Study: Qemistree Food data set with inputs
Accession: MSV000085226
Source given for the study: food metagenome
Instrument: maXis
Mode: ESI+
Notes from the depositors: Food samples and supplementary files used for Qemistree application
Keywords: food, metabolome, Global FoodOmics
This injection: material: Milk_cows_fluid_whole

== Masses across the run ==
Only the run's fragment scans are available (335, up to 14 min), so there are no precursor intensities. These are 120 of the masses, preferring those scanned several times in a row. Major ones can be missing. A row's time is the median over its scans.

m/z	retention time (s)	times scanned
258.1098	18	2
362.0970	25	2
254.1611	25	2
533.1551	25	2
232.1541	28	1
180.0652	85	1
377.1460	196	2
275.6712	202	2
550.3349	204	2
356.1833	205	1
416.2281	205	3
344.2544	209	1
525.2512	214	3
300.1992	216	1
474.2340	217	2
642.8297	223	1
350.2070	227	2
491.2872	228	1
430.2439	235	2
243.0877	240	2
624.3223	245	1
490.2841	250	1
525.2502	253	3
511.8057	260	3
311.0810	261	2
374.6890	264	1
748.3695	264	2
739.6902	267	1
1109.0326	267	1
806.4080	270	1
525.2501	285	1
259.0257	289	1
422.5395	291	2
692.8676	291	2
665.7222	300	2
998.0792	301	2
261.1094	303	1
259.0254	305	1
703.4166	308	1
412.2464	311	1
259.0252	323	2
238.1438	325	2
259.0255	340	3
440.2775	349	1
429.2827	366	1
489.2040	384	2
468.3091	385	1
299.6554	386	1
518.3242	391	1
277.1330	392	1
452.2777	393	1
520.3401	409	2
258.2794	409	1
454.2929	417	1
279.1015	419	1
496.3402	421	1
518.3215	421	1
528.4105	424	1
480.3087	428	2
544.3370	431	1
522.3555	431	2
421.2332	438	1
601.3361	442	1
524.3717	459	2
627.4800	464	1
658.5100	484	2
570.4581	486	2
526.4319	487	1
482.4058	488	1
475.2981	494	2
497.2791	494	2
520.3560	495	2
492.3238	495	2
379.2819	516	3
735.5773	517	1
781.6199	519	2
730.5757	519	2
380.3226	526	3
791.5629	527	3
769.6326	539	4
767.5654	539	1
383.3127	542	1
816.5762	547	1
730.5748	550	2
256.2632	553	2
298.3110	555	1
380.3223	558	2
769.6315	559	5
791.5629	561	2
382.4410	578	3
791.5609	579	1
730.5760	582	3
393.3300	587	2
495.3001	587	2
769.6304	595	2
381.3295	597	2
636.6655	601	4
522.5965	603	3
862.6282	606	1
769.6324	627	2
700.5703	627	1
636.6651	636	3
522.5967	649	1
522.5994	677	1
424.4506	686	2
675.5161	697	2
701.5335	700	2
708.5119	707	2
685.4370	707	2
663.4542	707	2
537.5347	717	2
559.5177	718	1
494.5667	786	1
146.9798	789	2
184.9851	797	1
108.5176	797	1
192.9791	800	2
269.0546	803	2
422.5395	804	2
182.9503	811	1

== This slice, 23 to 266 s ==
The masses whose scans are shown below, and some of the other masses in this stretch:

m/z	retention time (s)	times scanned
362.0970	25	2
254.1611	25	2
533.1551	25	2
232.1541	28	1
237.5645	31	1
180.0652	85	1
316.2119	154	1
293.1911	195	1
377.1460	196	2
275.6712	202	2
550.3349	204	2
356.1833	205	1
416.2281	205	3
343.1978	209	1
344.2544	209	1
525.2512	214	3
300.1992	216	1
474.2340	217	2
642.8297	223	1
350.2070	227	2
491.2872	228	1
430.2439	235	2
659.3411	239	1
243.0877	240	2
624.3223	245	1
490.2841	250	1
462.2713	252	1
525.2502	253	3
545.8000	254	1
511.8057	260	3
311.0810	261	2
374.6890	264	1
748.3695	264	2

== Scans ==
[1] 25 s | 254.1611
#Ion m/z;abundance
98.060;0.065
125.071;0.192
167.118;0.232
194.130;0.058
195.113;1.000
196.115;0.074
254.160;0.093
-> Tentatively Verpacamide A, NC(N)=NCCCC1NC(=O)C2CCCN2C1=O or a related isomer (C11H19N5O2, [M+H]+). Estimated probability 0.68.
Peak formulas, by exact mass:
98.060 C5H8NO+
125.071 C6H9N2O+
167.118 C9H15N2O+ (loss of C2H5N3O)
195.113 C10H15N2O2+ (loss of CH5N3)
254.160 C11H20N5O2+ (precursor)

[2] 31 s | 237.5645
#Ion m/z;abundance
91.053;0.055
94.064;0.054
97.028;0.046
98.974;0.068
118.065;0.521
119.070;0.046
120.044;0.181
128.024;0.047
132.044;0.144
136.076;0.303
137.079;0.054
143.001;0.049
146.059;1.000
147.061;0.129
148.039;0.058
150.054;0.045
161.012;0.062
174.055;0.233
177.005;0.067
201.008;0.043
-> No confident formula. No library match.

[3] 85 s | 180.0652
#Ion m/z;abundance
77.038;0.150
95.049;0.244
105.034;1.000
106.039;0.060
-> Tentative composition C9H10NO3+. This spectrum alone may not be enough to confirm it. Estimated probability 0.60.
Peak formulas, by exact mass:
77.038 C6H5+
95.049 C6H7O+ (loss of C3H3NO2)
105.034 C7H5O+ (loss of C2H5NO2)

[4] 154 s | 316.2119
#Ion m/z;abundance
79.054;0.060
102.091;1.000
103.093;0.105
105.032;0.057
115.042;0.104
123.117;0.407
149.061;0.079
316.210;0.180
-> Ion C16H30NO5+, likely [M+H]+ of C16H29NO5; structure open. Estimated probability 0.89.
Peak formulas, by exact mass:
79.054 C6H7+
102.091 C5H12NO+
105.032 C7H5O+
115.042 C8H5N+•
123.117 C9H15+
316.210 C16H30NO5+ (precursor)
Structure candidates for C16H29NO5 [M+H]+, most likely first:
COC(=O)CCC(=O)OCCN1C(C)(C)CC(O)CC1(C)C, p=0.11
CC1(C)CC(OC(=O)CCCC(=O)O)CC(C)(C)N1CCO (in silico), p=0.03
COC(=O)CCC(=O)OC1CC(C)(C)N(CCO)C(C)(C)C1 (in silico), p=0.03
something else, p=0.83

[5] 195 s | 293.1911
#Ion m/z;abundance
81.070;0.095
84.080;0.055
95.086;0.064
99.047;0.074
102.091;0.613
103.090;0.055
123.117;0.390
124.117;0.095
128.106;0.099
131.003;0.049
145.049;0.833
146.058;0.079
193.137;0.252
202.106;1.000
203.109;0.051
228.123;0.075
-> Fragments with one fitting formula: 123.117 C9H15+, 95.086 C7H11+, 84.080 C5H10N+, 81.070 C6H9+. No confident formula. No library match.

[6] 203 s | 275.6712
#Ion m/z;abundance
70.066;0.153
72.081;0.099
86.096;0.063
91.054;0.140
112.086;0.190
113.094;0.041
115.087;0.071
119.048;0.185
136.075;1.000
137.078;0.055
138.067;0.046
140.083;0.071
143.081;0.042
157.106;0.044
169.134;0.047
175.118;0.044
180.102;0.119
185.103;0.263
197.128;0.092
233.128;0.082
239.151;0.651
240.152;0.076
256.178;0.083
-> Fragments with one fitting formula: 72.081 C4H10N+. No confident formula. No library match.

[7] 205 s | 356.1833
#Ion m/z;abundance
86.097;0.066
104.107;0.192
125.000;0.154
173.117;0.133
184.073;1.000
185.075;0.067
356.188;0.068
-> Probably LPC 6:0, C14H30NO7P, as [M+H]+. Estimated probability 0.75.
Peak formulas, by exact mass:
86.097 C5H12N+
104.107 C5H14NO+
125.000 C2H6O4P+
173.117 C9H17O3+
184.073 C5H15NO4P+

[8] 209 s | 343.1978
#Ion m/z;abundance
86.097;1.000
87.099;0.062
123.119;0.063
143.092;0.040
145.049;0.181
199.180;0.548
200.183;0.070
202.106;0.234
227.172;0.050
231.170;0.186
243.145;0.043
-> Formula candidates: C15H27N4O5+ 0.52. The first would be C15H26N4O5 as [M+H]+. If C15H27N4O5+: fragments: 243.145 C10H19N4O3+, 231.170 C11H23N2O3+, 202.106 C9H16NO4+, 199.180 C11H23N2O+, 145.049 C6H9O4+, 143.092 C5H11N4O+, 86.097 C5H12N+. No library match.

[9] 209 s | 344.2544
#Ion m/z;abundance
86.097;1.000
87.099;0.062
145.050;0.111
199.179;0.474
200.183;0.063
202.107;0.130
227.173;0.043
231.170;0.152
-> Ion C17H34N3O4+, likely [M+H]+ of C17H33N3O4; structure open. Estimated probability 0.96.
Peak formulas, by exact mass:
86.097 C5H12N+
145.050 C6H9O4+
199.179 C11H23N2O+
202.107 C9H16NO4+
231.170 C11H23N2O3+
Structure candidates for C17H33N3O4 [M+H]+, most likely first:
Ile-Ile-Val, CCC(C)C(N)C(=O)NC(C(=O)NC(C(=O)O)C(C)C)C(C)CC, p=0.18
Leu-Ile-Val, CCC(C)C(NC(=O)C(N)CC(C)C)C(=O)NC(C(=O)O)C(C)C, p=0.07
Ile-Leu-Val, CCC(C)C(N)C(=O)NC(CC(C)C)C(=O)NC(C(=O)O)C(C)C, p=0.07
Leu-Leu-Val, CC(C)CC(N)C(=O)NC(CC(C)C)C(=O)NC(C(=O)O)C(C)C, p=0.05
something else, p=0.63

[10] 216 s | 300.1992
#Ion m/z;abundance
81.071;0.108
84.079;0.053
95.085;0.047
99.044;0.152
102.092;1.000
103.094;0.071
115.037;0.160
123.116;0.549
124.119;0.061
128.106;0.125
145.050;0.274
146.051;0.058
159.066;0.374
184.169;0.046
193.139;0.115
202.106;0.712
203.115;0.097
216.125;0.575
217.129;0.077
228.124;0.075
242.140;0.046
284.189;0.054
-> Reads as magnesium adduct ion (MgC12H31NO4Na+). Estimated probability 0.56.

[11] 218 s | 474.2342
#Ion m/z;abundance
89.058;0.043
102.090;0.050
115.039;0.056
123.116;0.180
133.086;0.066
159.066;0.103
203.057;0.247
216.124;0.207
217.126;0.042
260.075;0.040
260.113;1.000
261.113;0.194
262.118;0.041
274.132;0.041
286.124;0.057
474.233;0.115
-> Tentative composition C22H36NO10+. Estimated probability 0.70.
Peak formulas, by exact mass:
102.090 C5H12NO+
115.039 C5H7O3+
123.116 C9H15+
133.086 C6H13O3+
203.057 C11H9NO3+•
260.075 C10H14NO7+
260.113 C11H18NO6+
474.233 C22H36NO10+ (precursor)

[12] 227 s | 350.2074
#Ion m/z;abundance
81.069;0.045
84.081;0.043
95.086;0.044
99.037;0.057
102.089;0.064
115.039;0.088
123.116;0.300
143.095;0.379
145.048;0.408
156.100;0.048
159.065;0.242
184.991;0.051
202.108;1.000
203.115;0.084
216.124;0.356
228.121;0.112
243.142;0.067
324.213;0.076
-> Fragments with one fitting formula: 123.116 C9H15+, 115.039 C5H7O3+. Formula candidates: C18H28N3O4+ 0.47. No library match.

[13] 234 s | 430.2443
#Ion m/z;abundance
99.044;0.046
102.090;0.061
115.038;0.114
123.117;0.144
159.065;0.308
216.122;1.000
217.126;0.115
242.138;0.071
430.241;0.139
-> Likely COC(=O)CCC(=O)OCCN1C(C)(C)CC(OC(=O)CCC(=O)OC)CC1(C)C (C21H35NO8, [M+H]+). Estimated probability 0.78.
Peak formulas, by exact mass:
99.044 C5H7O2+
115.038 C5H7O3+
123.117 C9H15+
159.065 C7H11O4+
216.122 C10H18NO4+
242.138 C12H20NO4+
430.241 C21H36NO8+ (precursor)
Structure candidates for C21H35NO8 [M+H]+, most likely first:
COC(=O)CCC(=O)OCCN1C(C)(C)CC(OC(=O)CCC(=O)OC)CC1(C)C, p=0.78
something else, p=0.22

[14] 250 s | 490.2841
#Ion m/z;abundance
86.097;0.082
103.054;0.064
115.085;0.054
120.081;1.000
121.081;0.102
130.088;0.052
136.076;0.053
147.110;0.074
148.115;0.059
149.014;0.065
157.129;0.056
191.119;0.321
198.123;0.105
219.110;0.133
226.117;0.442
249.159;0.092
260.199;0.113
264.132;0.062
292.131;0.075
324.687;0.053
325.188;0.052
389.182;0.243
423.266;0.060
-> Fragments with one fitting formula: 120.081 C8H10N+, 103.054 C8H7+. No confident formula. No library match.

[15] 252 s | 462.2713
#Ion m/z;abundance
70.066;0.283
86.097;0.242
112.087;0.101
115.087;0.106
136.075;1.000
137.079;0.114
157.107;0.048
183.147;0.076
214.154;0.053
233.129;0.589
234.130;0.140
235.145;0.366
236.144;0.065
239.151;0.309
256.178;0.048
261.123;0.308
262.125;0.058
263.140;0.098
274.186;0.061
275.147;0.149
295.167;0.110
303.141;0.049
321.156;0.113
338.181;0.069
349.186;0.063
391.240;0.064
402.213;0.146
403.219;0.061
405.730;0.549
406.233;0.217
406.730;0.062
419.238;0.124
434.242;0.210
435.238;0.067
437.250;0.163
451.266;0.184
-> Fragments with one fitting formula: 115.087 C5H11N2O+, 86.097 C5H12N+. No confident formula. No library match.

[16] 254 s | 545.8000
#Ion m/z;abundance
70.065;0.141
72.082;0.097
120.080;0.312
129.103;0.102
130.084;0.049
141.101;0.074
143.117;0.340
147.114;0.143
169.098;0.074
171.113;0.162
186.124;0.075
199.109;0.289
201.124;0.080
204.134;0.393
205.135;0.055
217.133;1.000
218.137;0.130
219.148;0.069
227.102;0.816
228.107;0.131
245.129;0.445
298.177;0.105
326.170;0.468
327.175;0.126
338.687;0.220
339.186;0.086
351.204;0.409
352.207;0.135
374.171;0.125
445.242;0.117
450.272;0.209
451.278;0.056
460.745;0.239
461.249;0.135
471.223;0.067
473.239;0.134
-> Fragments with one fitting formula: 120.080 C8H10N+, 70.065 C4H8N+. No confident formula. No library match.

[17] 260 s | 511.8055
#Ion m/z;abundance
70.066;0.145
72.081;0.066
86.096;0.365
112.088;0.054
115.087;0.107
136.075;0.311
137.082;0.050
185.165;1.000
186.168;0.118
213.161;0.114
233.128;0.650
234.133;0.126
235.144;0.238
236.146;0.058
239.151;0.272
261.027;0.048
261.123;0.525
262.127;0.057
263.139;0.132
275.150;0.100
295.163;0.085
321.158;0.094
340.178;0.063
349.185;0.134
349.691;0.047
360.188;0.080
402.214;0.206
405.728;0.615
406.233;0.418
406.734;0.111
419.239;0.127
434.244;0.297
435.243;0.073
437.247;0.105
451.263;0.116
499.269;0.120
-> Fragments with one fitting formula: 86.096 C5H12N+, 72.081 C4H10N+, 70.066 C4H8N+. No confident formula. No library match.

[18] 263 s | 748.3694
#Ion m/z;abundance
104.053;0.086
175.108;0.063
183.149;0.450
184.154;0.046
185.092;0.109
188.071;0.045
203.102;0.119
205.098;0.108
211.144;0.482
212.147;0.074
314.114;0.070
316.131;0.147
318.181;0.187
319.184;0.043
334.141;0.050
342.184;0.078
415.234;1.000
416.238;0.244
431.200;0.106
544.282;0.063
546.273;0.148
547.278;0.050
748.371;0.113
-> Tentatively CSCCC(NC(=O)C(NC(=O)C(N)C(C)O)C(C)O)C(=O)N1CCCC1C(=O)NC(CC(C)C)C(=O)NC(Cc1c[nH]c2ccccc12)C(=O)O or a related isomer (C35H53N7O9S, [M+H]+). Estimated probability 0.56. Likely class: Carboxylic acids and derivatives.
Peak formulas, by exact mass:
104.053 C4H10NS+
175.108 C7H15N2O3+
183.149 C10H19N2O+
185.092 C8H13N2O3+
203.102 C8H15N2O4+
205.098 C11H13N2O2+
211.144 C11H19N2O2+
318.181 C17H24N3O3+
748.371 C35H54N7O9S+ (precursor)

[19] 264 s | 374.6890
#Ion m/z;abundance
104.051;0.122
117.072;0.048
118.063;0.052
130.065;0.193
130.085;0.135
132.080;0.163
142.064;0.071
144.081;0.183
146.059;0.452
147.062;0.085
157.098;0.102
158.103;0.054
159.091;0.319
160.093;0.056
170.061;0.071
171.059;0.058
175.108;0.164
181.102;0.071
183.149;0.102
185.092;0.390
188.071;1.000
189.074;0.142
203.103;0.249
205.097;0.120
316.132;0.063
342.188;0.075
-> Fragments with one fitting formula: 159.091 C10H11N2+, 144.081 C10H10N+, 132.080 C9H10N+, 130.065 C9H8N+. No confident formula. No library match.

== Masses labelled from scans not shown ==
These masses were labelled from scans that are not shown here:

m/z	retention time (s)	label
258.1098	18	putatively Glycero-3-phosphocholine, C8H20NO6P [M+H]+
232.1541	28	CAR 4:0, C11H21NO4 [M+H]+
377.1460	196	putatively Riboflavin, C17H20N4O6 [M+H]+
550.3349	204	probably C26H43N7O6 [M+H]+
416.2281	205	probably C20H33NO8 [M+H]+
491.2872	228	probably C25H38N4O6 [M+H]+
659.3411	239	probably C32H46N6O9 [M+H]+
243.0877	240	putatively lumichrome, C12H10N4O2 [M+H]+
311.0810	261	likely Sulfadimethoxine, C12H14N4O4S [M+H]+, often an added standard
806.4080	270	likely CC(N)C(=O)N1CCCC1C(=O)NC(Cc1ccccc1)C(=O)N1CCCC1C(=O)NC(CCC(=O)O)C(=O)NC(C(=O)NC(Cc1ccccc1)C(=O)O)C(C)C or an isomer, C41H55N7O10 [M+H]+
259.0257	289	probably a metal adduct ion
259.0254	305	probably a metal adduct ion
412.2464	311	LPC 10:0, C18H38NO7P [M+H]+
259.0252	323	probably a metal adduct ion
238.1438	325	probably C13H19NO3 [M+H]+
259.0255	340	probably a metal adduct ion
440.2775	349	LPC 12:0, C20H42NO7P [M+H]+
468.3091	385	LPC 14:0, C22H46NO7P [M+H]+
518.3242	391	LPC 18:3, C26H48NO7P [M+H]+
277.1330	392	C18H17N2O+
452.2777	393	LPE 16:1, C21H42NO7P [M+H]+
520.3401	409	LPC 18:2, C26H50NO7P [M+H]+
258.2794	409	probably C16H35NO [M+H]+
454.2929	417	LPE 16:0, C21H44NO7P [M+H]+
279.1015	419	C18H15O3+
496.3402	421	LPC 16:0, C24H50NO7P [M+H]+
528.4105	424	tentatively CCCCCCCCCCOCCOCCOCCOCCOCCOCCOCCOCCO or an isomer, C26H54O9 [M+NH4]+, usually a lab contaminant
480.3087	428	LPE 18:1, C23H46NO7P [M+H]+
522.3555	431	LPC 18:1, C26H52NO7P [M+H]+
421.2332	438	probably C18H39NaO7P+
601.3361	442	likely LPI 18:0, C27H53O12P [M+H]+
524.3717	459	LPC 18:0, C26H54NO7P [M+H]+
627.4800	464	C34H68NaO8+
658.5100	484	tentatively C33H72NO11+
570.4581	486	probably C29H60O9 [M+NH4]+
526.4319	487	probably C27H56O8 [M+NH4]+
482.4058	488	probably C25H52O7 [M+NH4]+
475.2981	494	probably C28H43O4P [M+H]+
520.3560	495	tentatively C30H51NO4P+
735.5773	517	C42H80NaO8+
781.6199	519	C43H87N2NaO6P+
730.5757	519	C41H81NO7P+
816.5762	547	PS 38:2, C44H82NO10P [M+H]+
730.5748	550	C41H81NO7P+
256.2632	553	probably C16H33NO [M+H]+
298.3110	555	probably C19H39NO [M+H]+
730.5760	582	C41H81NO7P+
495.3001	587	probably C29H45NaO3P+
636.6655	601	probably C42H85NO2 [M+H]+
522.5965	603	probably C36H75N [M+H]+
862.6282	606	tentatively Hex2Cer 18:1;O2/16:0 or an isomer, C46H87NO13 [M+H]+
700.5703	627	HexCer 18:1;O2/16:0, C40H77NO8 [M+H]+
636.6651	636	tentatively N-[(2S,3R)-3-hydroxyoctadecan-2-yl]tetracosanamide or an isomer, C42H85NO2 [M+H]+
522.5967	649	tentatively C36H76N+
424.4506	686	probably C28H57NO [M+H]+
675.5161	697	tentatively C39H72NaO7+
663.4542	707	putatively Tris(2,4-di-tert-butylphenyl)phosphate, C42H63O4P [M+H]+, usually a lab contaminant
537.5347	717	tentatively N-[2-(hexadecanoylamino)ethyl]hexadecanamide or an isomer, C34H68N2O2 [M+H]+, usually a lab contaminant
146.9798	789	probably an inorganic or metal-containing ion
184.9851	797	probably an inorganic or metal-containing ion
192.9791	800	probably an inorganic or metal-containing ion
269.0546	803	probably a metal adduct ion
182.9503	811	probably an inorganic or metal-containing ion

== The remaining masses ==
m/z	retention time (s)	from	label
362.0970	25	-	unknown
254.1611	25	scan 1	tentatively Verpacamide A or an isomer, C11H19N5O2 [M+H]+
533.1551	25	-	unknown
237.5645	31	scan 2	unknown
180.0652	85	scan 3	tentatively C9H10NO3+
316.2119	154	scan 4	probably C16H29NO5 [M+H]+
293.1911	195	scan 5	unknown
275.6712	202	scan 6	unknown
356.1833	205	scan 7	likely LPC 6:0, C14H30NO7P [M+H]+
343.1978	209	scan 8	unknown
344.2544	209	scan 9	probably C17H33N3O4 [M+H]+
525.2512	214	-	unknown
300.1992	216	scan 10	probably a magnesium adduct ion
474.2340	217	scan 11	tentatively C22H36NO10+
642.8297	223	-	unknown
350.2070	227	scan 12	unknown
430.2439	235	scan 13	likely COC(=O)CCC(=O)OCCN1C(C)(C)CC(OC(=O)CCC(=O)OC)CC1(C)C, C21H35NO8 [M+H]+, usually a lab contaminant
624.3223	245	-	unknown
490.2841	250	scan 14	unknown
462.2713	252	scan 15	unknown
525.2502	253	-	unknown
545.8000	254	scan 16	unknown
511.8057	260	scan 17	unknown
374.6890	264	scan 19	unknown
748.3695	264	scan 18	tentatively CSCCC(NC(=O)C(NC(=O)C(N)C(C)O)C(C)O)C(=O)N1CCCC1C(=O)NC(CC(C)C)C(=O)NC(Cc1c[nH]c2ccccc12)C(=O)O or an isomer, C35H53N7O9S [M+H]+
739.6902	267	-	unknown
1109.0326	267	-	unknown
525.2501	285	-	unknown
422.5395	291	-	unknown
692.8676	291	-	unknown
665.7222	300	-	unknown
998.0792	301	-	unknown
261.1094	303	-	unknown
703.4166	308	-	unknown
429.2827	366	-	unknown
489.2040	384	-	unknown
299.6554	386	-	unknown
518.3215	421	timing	probably [M+Na]+ of the molecule that gives 496.3402 (LPC 16:0)
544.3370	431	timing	probably [M+Na]+ of the molecule that gives 522.3555 (LPC 18:1)
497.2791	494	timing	probably [M+Na]+ of the molecule that gives 475.2981 (C28H43O4P)
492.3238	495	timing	probably [M+NH4]+ of the molecule that gives 475.2981 (C28H43O4P)
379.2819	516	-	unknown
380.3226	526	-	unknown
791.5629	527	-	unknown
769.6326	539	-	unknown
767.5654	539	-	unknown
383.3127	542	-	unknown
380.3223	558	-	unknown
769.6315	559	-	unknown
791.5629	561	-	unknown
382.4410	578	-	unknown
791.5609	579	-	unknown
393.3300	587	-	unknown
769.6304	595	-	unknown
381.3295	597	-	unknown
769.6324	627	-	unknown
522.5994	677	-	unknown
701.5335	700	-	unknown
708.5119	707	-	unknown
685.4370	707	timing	probably [M+Na]+ of the molecule that gives 663.4542 (putatively Tris(2,4-di-tert-butylphenyl)phosphate), usually a lab contaminant
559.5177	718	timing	probably [M+Na]+ of the molecule that gives 537.5347 (tentatively N-[2-(hexadecanoylamino)ethyl]hexadecanamide or an isomer), usually a lab contaminant
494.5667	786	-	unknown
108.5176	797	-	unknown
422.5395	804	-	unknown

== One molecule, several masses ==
- At 421 s, 2 masses probably come from one molecule, LPC 16:0 (C24H50NO7P): 496.3402 [M+H]+ and 518.3215 [M+Na]+.
- At 431 s, 2 masses probably come from one molecule, LPC 18:1 (C26H52NO7P): 522.3555 [M+H]+ and 544.3370 [M+Na]+.
- At 494 s, 3 masses probably come from one molecule, C28H43O4P: 475.2981 [M+H]+, 497.2791 [M+Na]+ and 492.3238 [M+NH4]+.
- At 707 s, 2 masses probably come from one molecule, putatively Tris(2,4-di-tert-butylphenyl)phosphate (C42H63O4P), usually a lab contaminant: 663.4542 [M+H]+ and 685.4370 [M+Na]+.
- At 717 s, 2 masses probably come from one molecule, tentatively N-[2-(hexadecanoylamino)ethyl]hexadecanamide or an isomer (C34H68N2O2), usually a lab contaminant: 537.5347 [M+H]+ and 559.5177 [M+Na]+.